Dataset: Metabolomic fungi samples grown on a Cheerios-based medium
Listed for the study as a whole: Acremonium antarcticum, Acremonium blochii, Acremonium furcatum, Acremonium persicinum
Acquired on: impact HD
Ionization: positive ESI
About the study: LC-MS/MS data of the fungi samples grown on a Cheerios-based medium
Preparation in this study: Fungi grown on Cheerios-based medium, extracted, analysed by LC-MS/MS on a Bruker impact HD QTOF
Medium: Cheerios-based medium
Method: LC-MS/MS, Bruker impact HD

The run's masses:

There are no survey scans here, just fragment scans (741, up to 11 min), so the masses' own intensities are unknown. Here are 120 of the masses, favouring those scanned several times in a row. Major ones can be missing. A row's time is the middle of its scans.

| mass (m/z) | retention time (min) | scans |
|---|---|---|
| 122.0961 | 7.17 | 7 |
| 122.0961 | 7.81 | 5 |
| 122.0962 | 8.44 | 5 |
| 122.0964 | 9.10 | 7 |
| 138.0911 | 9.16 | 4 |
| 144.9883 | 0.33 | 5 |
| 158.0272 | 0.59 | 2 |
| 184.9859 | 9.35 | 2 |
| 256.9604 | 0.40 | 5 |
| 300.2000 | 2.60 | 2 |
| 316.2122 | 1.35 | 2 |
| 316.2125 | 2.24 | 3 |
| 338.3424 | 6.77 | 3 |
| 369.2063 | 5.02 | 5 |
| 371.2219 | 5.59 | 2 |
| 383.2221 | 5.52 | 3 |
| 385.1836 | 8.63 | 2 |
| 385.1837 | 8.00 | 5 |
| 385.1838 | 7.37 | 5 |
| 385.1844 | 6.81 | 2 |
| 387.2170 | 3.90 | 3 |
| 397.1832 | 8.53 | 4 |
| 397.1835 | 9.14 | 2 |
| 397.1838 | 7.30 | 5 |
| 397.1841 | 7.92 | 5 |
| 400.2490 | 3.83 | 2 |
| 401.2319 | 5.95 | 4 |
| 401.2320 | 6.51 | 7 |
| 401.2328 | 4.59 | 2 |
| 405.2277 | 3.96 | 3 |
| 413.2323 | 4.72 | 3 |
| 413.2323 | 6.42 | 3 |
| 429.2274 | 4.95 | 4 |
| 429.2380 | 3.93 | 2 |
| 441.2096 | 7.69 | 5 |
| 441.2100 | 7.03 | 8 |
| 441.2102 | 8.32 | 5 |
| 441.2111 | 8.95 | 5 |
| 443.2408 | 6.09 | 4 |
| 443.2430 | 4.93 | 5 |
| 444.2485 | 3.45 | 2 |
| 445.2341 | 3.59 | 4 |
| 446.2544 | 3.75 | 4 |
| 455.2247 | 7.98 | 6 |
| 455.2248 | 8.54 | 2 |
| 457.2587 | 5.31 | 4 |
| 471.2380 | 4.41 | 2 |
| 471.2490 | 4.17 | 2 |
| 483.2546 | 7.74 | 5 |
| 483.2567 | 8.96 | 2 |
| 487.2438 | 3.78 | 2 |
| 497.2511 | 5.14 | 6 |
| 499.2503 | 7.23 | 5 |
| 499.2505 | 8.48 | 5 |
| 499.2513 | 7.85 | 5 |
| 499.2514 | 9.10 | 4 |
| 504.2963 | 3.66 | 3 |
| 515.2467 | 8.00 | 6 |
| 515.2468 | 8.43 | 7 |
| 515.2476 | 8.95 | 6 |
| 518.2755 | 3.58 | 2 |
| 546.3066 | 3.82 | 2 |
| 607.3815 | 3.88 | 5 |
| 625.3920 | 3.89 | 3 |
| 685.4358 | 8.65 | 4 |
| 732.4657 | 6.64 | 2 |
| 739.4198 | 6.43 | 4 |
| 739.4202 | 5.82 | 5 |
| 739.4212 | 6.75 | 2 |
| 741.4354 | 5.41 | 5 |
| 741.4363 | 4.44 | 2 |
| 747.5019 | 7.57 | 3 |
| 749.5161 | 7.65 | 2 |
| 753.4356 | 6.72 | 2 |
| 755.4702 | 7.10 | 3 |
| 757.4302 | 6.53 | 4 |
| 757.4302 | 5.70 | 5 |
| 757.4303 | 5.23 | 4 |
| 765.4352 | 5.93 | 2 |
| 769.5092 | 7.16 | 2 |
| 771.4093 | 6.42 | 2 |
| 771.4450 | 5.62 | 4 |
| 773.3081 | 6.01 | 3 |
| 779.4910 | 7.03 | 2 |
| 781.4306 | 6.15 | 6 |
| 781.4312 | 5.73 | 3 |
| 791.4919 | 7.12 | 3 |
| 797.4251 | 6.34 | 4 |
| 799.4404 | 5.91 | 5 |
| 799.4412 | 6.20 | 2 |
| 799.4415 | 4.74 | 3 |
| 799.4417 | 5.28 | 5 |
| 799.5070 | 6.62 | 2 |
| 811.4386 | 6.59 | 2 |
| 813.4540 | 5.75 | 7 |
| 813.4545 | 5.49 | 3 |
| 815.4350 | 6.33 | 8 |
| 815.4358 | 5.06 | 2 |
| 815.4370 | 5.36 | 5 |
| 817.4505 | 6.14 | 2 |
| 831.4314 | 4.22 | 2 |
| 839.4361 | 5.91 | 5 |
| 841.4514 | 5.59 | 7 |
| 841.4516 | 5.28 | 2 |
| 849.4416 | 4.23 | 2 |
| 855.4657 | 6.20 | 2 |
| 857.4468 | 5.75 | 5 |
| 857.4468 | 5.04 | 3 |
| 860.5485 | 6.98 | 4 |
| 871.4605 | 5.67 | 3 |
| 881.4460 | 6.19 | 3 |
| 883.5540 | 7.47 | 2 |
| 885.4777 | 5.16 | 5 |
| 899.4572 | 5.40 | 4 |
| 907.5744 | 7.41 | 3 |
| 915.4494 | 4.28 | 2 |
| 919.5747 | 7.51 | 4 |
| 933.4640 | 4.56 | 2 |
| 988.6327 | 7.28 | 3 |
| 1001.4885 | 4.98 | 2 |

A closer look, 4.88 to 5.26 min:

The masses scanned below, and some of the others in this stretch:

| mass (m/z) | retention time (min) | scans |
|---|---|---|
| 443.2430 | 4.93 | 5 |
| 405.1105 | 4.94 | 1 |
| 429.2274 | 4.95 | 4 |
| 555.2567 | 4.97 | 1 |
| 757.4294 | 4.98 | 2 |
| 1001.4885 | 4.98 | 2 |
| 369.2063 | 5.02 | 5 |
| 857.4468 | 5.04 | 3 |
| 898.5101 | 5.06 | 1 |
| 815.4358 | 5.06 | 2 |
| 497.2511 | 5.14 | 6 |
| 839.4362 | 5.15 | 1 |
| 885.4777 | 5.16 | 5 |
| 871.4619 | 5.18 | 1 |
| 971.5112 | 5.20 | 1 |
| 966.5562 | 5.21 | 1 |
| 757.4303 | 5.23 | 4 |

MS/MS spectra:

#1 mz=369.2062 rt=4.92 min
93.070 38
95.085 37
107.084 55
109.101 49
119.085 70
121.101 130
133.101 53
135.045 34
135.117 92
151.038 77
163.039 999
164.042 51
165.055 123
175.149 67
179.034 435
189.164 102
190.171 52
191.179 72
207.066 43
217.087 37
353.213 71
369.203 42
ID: Ion formula C23H29O4+; adduct and structure open.
Peaks: 369.203 C23H29O4+ precursor; 207.066 C11H11O4+; 191.179 C14H23+; 189.164 C14H21+; 179.034 C9H7O4+; 175.149 C13H19+; 165.055 C9H9O3+; 163.039 C9H7O3+; 151.038 C8H7O3+; 135.117 C10H15+; 133.101 C10H13+; 121.101 C9H13+; 119.085 C9H11+; 109.101 C8H13+; 107.084 C8H11+

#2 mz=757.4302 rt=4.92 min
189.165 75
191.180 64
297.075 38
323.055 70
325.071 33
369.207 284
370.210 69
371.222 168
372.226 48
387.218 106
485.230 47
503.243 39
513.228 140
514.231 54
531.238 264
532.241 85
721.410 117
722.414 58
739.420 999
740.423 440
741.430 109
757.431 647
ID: Likely formula C46H60O9 ([M+H]+, ion C46H61O9+). A better scan would help confirm this.
Peaks: 757.431 C46H61O9+ precursor; 739.420 C46H59O8+; 721.410 C46H57O7+; 531.238 C32H35O7+; 513.228 C32H33O6+; 485.230 C31H33O5+; 387.218 C23H31O5+; 371.222 C23H31O4+; 369.207 C23H29O4+; 323.055 C18H11O6+; 191.180 C14H23+; 189.165 C14H21+

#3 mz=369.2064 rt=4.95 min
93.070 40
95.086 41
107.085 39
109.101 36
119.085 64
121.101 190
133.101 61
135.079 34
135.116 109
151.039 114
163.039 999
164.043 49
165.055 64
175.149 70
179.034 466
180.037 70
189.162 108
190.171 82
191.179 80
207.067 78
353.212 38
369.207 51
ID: [M+H-H2O]+ of C23H30O5; probably Stachybotrane A, CC1CCC2C(C)(C)C(O)CCC2(C)C12Cc1c(O)cc3c(c1O2)COC3=O or a near isomer.
Peaks: 369.207 C23H29O4+ precursor; 207.067 C11H11O4+; 191.179 C14H23+; 189.162 C14H21+; 179.034 C9H7O4+; 175.149 C13H19+; 165.055 C9H9O3+; 163.039 C9H7O3+; 151.039 C8H7O3+; 135.116 C10H15+; 133.101 C10H13+; 121.101 C9H13+; 119.085 C9H11+; 95.086 C7H11+; 93.070 C7H9+
Chance of each structure for C23H30O5 [M+H-H2O]+: Stachybotrane A, CC1CCC2C(C)(C)C(O)CCC2(C)C12Cc1c(O)cc3c(c1O2)COC3=O, p=0.36; Stachartin B, CC1CCC2C(C)(C)C(O)CCC2(C)C12Cc1c(O)cc3c(c1O2)C(=O)OC3, p=0.07; Stachybotrydial, CC1CCC2C(C)(C)C(O)CCC2(C)C12Cc1c(O)cc(C=O)c(C=O)c1O2, p=0.06; other, p=0.51

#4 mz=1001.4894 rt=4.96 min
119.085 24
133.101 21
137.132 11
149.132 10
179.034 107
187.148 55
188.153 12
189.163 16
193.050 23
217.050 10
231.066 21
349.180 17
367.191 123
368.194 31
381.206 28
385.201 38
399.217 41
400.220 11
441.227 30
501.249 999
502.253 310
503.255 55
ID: Tentative composition C56H73O16+.
Peaks: 501.249 C28H37O8+; 399.217 C24H31O5+; 367.191 C23H27O4+; 187.148 C14H19+; 179.034 C9H7O4+

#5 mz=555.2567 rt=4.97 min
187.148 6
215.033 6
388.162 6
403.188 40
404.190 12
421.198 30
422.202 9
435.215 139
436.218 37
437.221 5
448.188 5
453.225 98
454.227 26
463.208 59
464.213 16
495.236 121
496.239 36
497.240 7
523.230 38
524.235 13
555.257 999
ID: Tentative composition C29H40NaO9+.
Peaks: 555.257 C29H40NaO9+ precursor; 523.230 C28H36NaO8+; 495.236 C27H36NaO7+; 187.148 C14H19+

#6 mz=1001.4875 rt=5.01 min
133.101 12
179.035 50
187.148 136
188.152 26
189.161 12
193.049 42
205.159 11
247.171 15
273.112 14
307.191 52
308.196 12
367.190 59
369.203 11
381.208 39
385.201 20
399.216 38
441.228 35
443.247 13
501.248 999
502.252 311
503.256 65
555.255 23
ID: Tentative composition C56H73O16+.
Peaks: 501.248 C28H37O8+; 367.190 C23H27O4+; 307.191 C18H27O4+; 193.049 C10H9O4+; 187.148 C14H19+; 179.035 C9H7O4+

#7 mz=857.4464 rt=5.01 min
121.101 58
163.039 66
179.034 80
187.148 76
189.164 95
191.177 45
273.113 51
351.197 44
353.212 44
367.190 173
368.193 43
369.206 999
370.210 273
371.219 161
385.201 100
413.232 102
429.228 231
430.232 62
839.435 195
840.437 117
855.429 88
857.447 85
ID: Tentative composition C50H65O12+.
Peaks: 857.447 C50H65O12+ precursor; 839.435 C50H63O11+; 429.228 C25H33O6+; 413.232 C25H33O5+; 385.201 C23H29O5+; 371.219 C23H31O4+; 369.206 C23H29O4+; 367.190 C23H27O4+; 353.212 C23H29O3+; 351.197 C23H27O3+; 273.113 C16H17O4+; 189.164 C14H21+; 187.148 C14H19+; 179.034 C9H7O4+; 163.039 C9H7O3+; 121.101 C9H13+

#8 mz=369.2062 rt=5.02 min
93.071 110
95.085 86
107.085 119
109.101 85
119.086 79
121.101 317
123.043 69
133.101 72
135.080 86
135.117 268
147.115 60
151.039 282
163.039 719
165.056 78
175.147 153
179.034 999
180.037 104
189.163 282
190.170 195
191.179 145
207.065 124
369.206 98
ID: [M+H-H2O]+ of C23H30O5; probably Stachybotrane A, CC1CCC2C(C)(C)C(O)CCC2(C)C12Cc1c(O)cc3c(c1O2)COC3=O or a near isomer.
Peaks: 369.206 C23H29O4+ precursor; 207.065 C11H11O4+; 191.179 C14H23+; 189.163 C14H21+; 179.034 C9H7O4+; 175.147 C13H19+; 165.056 C9H9O3+; 163.039 C9H7O3+; 151.039 C8H7O3+; 135.117 C10H15+; 135.080 C9H11O+; 133.101 C10H13+; 121.101 C9H13+; 119.086 C9H11+; 109.101 C8H13+; 107.085 C8H11+; 95.085 C7H11+; 93.071 C7H9+
Chance of each structure for C23H30O5 [M+H-H2O]+: Stachybotrane A, CC1CCC2C(C)(C)C(O)CCC2(C)C12Cc1c(O)cc3c(c1O2)COC3=O, p=0.37; Stachartin B, CC1CCC2C(C)(C)C(O)CCC2(C)C12Cc1c(O)cc3c(c1O2)C(=O)OC3, p=0.07; Stachybotrydial, CC1CCC2C(C)(C)C(O)CCC2(C)C12Cc1c(O)cc(C=O)c(C=O)c1O2, p=0.06; other, p=0.50

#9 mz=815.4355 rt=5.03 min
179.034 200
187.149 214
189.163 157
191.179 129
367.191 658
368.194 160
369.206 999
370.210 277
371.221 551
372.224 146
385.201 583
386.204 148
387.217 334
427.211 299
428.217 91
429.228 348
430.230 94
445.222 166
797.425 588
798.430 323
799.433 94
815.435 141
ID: Likely formula C48H62O11 ([M+H]+, ion C48H63O11+).
Peaks: 815.435 C48H63O11+ precursor; 797.425 C48H61O10+; 445.222 C25H33O7+; 429.228 C25H33O6+; 427.211 C25H31O6+; 387.217 C23H31O5+; 385.201 C23H29O5+; 371.221 C23H31O4+; 369.206 C23H29O4+; 367.191 C23H27O4+; 191.179 C14H23+; 189.163 C14H21+; 187.149 C14H19+; 179.034 C9H7O4+

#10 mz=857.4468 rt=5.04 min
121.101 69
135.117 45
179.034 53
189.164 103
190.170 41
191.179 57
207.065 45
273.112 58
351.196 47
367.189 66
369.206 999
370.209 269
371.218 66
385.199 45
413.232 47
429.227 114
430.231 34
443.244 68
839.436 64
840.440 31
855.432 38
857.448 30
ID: Ion formula C50H65O12+; adduct and structure open.
Peaks: 857.448 C50H65O12+ precursor; 839.436 C50H63O11+; 443.244 C26H35O6+; 429.227 C25H33O6+; 413.232 C25H33O5+; 385.199 C23H29O5+; 369.206 C23H29O4+; 367.189 C23H27O4+; 351.196 C23H27O3+; 273.112 C16H17O4+; 207.065 C11H11O4+; 191.179 C14H23+; 189.164 C14H21+; 179.034 C9H7O4+; 135.117 C10H15+; 121.101 C9H13+

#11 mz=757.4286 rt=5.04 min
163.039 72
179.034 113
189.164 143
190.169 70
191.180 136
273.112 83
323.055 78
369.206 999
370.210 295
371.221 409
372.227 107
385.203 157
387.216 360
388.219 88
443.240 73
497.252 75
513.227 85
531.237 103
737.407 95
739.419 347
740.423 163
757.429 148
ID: Likely formula C46H60O9 ([M+H]+, ion C46H61O9+).
Peaks: 757.429 C46H61O9+ precursor; 739.419 C46H59O8+; 531.237 C32H35O7+; 513.227 C32H33O6+; 497.252 C29H37O7+; 443.240 C26H35O6+; 387.216 C23H31O5+; 385.203 C23H29O5+; 371.221 C23H31O4+; 369.206 C23H29O4+; 323.055 C18H11O6+; 273.112 C16H17O4+; 191.180 C14H23+; 189.164 C14H21+; 179.034 C9H7O4+; 163.039 C9H7O3+

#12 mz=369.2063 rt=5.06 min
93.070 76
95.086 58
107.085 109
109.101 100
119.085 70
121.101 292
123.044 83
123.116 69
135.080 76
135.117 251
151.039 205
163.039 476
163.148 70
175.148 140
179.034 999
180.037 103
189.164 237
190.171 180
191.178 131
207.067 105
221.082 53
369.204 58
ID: Ion formula C23H29O4+; adduct and structure open.
Peaks: 369.204 C23H29O4+ precursor; 221.082 C12H13O4+; 191.178 C14H23+; 189.164 C14H21+; 179.034 C9H7O4+; 175.148 C13H19+; 163.148 C12H19+; 163.039 C9H7O3+; 151.039 C8H7O3+; 135.117 C10H15+; 135.080 C9H11O+; 123.116 C9H15+; 121.101 C9H13+; 119.085 C9H11+; 109.101 C8H13+; 107.085 C8H11+; 95.086 C7H11+; 93.070 C7H9+

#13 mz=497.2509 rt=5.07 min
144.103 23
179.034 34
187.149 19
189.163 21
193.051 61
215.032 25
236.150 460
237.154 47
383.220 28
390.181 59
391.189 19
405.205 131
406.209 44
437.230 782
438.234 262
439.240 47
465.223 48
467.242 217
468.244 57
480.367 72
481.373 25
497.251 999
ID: Tentative composition C27H38NaO7+.
Peaks: 497.251 C27H38NaO7+ precursor; 467.242 C26H36NaO6+; 465.223 C26H34NaO6+; 437.230 C25H34NaO5+; 193.051 C10H9O4+; 179.034 C9H7O4+

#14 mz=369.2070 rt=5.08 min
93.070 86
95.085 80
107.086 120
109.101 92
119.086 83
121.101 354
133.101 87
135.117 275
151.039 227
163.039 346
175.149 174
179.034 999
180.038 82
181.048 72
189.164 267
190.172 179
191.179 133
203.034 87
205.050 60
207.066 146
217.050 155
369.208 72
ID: [M+H-H2O]+ of C23H30O5; probably Stachybotrane A, CC1CCC2C(C)(C)C(O)CCC2(C)C12Cc1c(O)cc3c(c1O2)COC3=O or a near isomer.
Peaks: 369.208 C23H29O4+ precursor; 217.050 C12H9O4+; 207.066 C11H11O4+; 205.050 C11H9O4+; 203.034 C11H7O4+; 191.179 C14H23+; 189.164 C14H21+; 181.048 C9H9O4+; 179.034 C9H7O4+; 175.149 C13H19+; 163.039 C9H7O3+; 151.039 C8H7O3+; 135.117 C10H15+; 133.101 C10H13+; 121.101 C9H13+; 119.086 C9H11+; 109.101 C8H13+; 107.086 C8H11+; 95.085 C7H11+; 93.070 C7H9+
Chance of each structure for C23H30O5 [M+H-H2O]+: Stachybotrane A, CC1CCC2C(C)(C)C(O)CCC2(C)C12Cc1c(O)cc3c(c1O2)COC3=O, p=0.37; Stachartin B, CC1CCC2C(C)(C)C(O)CCC2(C)C12Cc1c(O)cc3c(c1O2)C(=O)OC3, p=0.07; Stachybotrydial, CC1CCC2C(C)(C)C(O)CCC2(C)C12Cc1c(O)cc(C=O)c(C=O)c1O2, p=0.06; other, p=0.50

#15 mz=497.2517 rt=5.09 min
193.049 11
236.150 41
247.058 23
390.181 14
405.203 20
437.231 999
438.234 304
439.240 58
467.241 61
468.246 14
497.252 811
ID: Likely formula C27H38O7 ([M+Na]+, ion C27H38NaO7+).
Peaks: 497.252 C27H38NaO7+ precursor; 467.241 C26H36NaO6+; 437.231 C25H34NaO5+

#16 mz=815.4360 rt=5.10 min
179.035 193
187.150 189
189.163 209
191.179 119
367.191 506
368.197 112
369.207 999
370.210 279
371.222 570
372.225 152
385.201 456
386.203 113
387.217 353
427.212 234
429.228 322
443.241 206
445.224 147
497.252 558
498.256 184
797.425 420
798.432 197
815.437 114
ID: Likely formula C48H62O11 ([M+H]+, ion C48H63O11+).
Peaks: 815.437 C48H63O11+ precursor; 797.425 C48H61O10+; 497.252 C29H37O7+; 445.224 C25H33O7+; 443.241 C26H35O6+; 429.228 C25H33O6+; 427.212 C25H31O6+; 387.217 C23H31O5+; 385.201 C23H29O5+; 371.222 C23H31O4+; 369.207 C23H29O4+; 367.191 C23H27O4+; 191.179 C14H23+; 189.163 C14H21+; 187.150 C14H19+; 179.035 C9H7O4+

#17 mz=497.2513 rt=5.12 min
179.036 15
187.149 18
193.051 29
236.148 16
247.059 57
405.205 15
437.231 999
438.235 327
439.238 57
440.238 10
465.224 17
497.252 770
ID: Likely formula C27H38O7 ([M+Na]+, ion C27H38NaO7+).
Peaks: 497.252 C27H38NaO7+ precursor; 437.231 C25H34NaO5+

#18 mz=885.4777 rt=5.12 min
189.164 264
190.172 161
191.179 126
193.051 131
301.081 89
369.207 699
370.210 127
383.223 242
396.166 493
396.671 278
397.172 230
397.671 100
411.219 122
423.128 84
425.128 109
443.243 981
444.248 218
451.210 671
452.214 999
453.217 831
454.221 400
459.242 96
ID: Possibly a dimer of the ion at 443.243.

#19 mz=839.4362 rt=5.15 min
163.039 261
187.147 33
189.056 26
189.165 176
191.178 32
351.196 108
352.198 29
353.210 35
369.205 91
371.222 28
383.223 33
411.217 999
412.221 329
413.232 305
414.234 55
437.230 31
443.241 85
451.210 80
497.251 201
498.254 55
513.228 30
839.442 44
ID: Tentative composition C50H63O11+. This ion alone may not settle the call.
Peaks: 839.442 C50H63O11+ precursor; 451.210 C27H31O6+; 443.241 C26H35O6+; 413.232 C25H33O5+; 411.217 C25H31O5+; 369.205 C23H29O4+; 351.196 C23H27O3+; 189.165 C14H21+; 163.039 C9H7O3+

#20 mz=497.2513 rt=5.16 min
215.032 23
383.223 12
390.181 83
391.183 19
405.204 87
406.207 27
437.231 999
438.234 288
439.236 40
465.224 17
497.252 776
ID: Likely formula C27H38O7 ([M+Na]+, ion C27H38NaO7+).
Peaks: 497.252 C27H38NaO7+ precursor; 437.231 C25H34NaO5+

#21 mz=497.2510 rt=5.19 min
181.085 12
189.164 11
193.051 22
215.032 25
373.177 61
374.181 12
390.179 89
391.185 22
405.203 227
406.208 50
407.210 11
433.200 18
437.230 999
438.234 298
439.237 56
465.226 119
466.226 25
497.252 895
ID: Likely formula C27H38O7 ([M+Na]+, ion C27H38NaO7+).
Peaks: 497.252 C27H38NaO7+ precursor; 465.226 C26H34NaO6+; 437.230 C25H34NaO5+; 373.177 C25H25O3+

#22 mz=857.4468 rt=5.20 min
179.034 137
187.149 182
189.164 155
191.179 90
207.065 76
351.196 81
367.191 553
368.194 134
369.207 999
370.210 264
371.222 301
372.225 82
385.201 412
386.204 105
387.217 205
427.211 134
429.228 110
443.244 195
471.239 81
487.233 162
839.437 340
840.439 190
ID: Tentative composition C50H65O12+.
Peaks: 839.437 C50H63O11+; 487.233 C27H35O8+; 471.239 C27H35O7+; 443.244 C26H35O6+; 429.228 C25H33O6+; 427.211 C25H31O6+; 387.217 C23H31O5+; 385.201 C23H29O5+; 371.222 C23H31O4+; 369.207 C23H29O4+; 367.191 C23H27O4+; 351.196 C23H27O3+; 207.065 C11H11O4+; 191.179 C14H23+; 189.164 C14H21+; 187.149 C14H19+; 179.034 C9H7O4+

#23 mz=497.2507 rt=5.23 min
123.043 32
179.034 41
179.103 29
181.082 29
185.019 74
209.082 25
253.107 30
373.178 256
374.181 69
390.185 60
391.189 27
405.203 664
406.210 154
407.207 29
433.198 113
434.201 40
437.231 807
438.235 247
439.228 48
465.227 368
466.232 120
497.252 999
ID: Likely formula C27H38O7 ([M+Na]+, ion C27H38NaO7+).
Peaks: 497.252 C27H38NaO7+ precursor; 465.227 C26H34NaO6+; 437.231 C25H34NaO5+; 373.178 C25H25O3+; 179.034 C9H7O4+

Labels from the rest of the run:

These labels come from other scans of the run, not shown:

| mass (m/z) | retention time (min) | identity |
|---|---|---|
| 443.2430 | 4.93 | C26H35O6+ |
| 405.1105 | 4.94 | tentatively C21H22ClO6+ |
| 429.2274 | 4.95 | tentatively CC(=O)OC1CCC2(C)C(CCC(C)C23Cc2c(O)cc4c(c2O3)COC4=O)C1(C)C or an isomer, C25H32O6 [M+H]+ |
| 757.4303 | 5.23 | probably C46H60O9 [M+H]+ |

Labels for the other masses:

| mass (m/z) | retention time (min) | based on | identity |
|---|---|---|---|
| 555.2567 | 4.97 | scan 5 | tentatively C29H40NaO9+ |
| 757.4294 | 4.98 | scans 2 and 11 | probably C46H60O9 [M+H]+ |
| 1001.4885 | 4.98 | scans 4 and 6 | tentatively C56H73O16+ |
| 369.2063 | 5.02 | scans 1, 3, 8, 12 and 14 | likely Stachybotrane A or an isomer, C23H30O5 [M+H-H2O]+ |
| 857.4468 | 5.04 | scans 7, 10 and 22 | tentatively C50H65O12+ |
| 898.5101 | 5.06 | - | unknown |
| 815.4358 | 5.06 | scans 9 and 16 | probably C48H62O11 [M+H]+ |
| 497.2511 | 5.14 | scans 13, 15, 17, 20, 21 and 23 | probably C27H38O7 [M+Na]+ |
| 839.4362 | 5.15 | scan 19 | tentatively C50H63O11+ |
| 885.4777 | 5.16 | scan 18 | unknown |
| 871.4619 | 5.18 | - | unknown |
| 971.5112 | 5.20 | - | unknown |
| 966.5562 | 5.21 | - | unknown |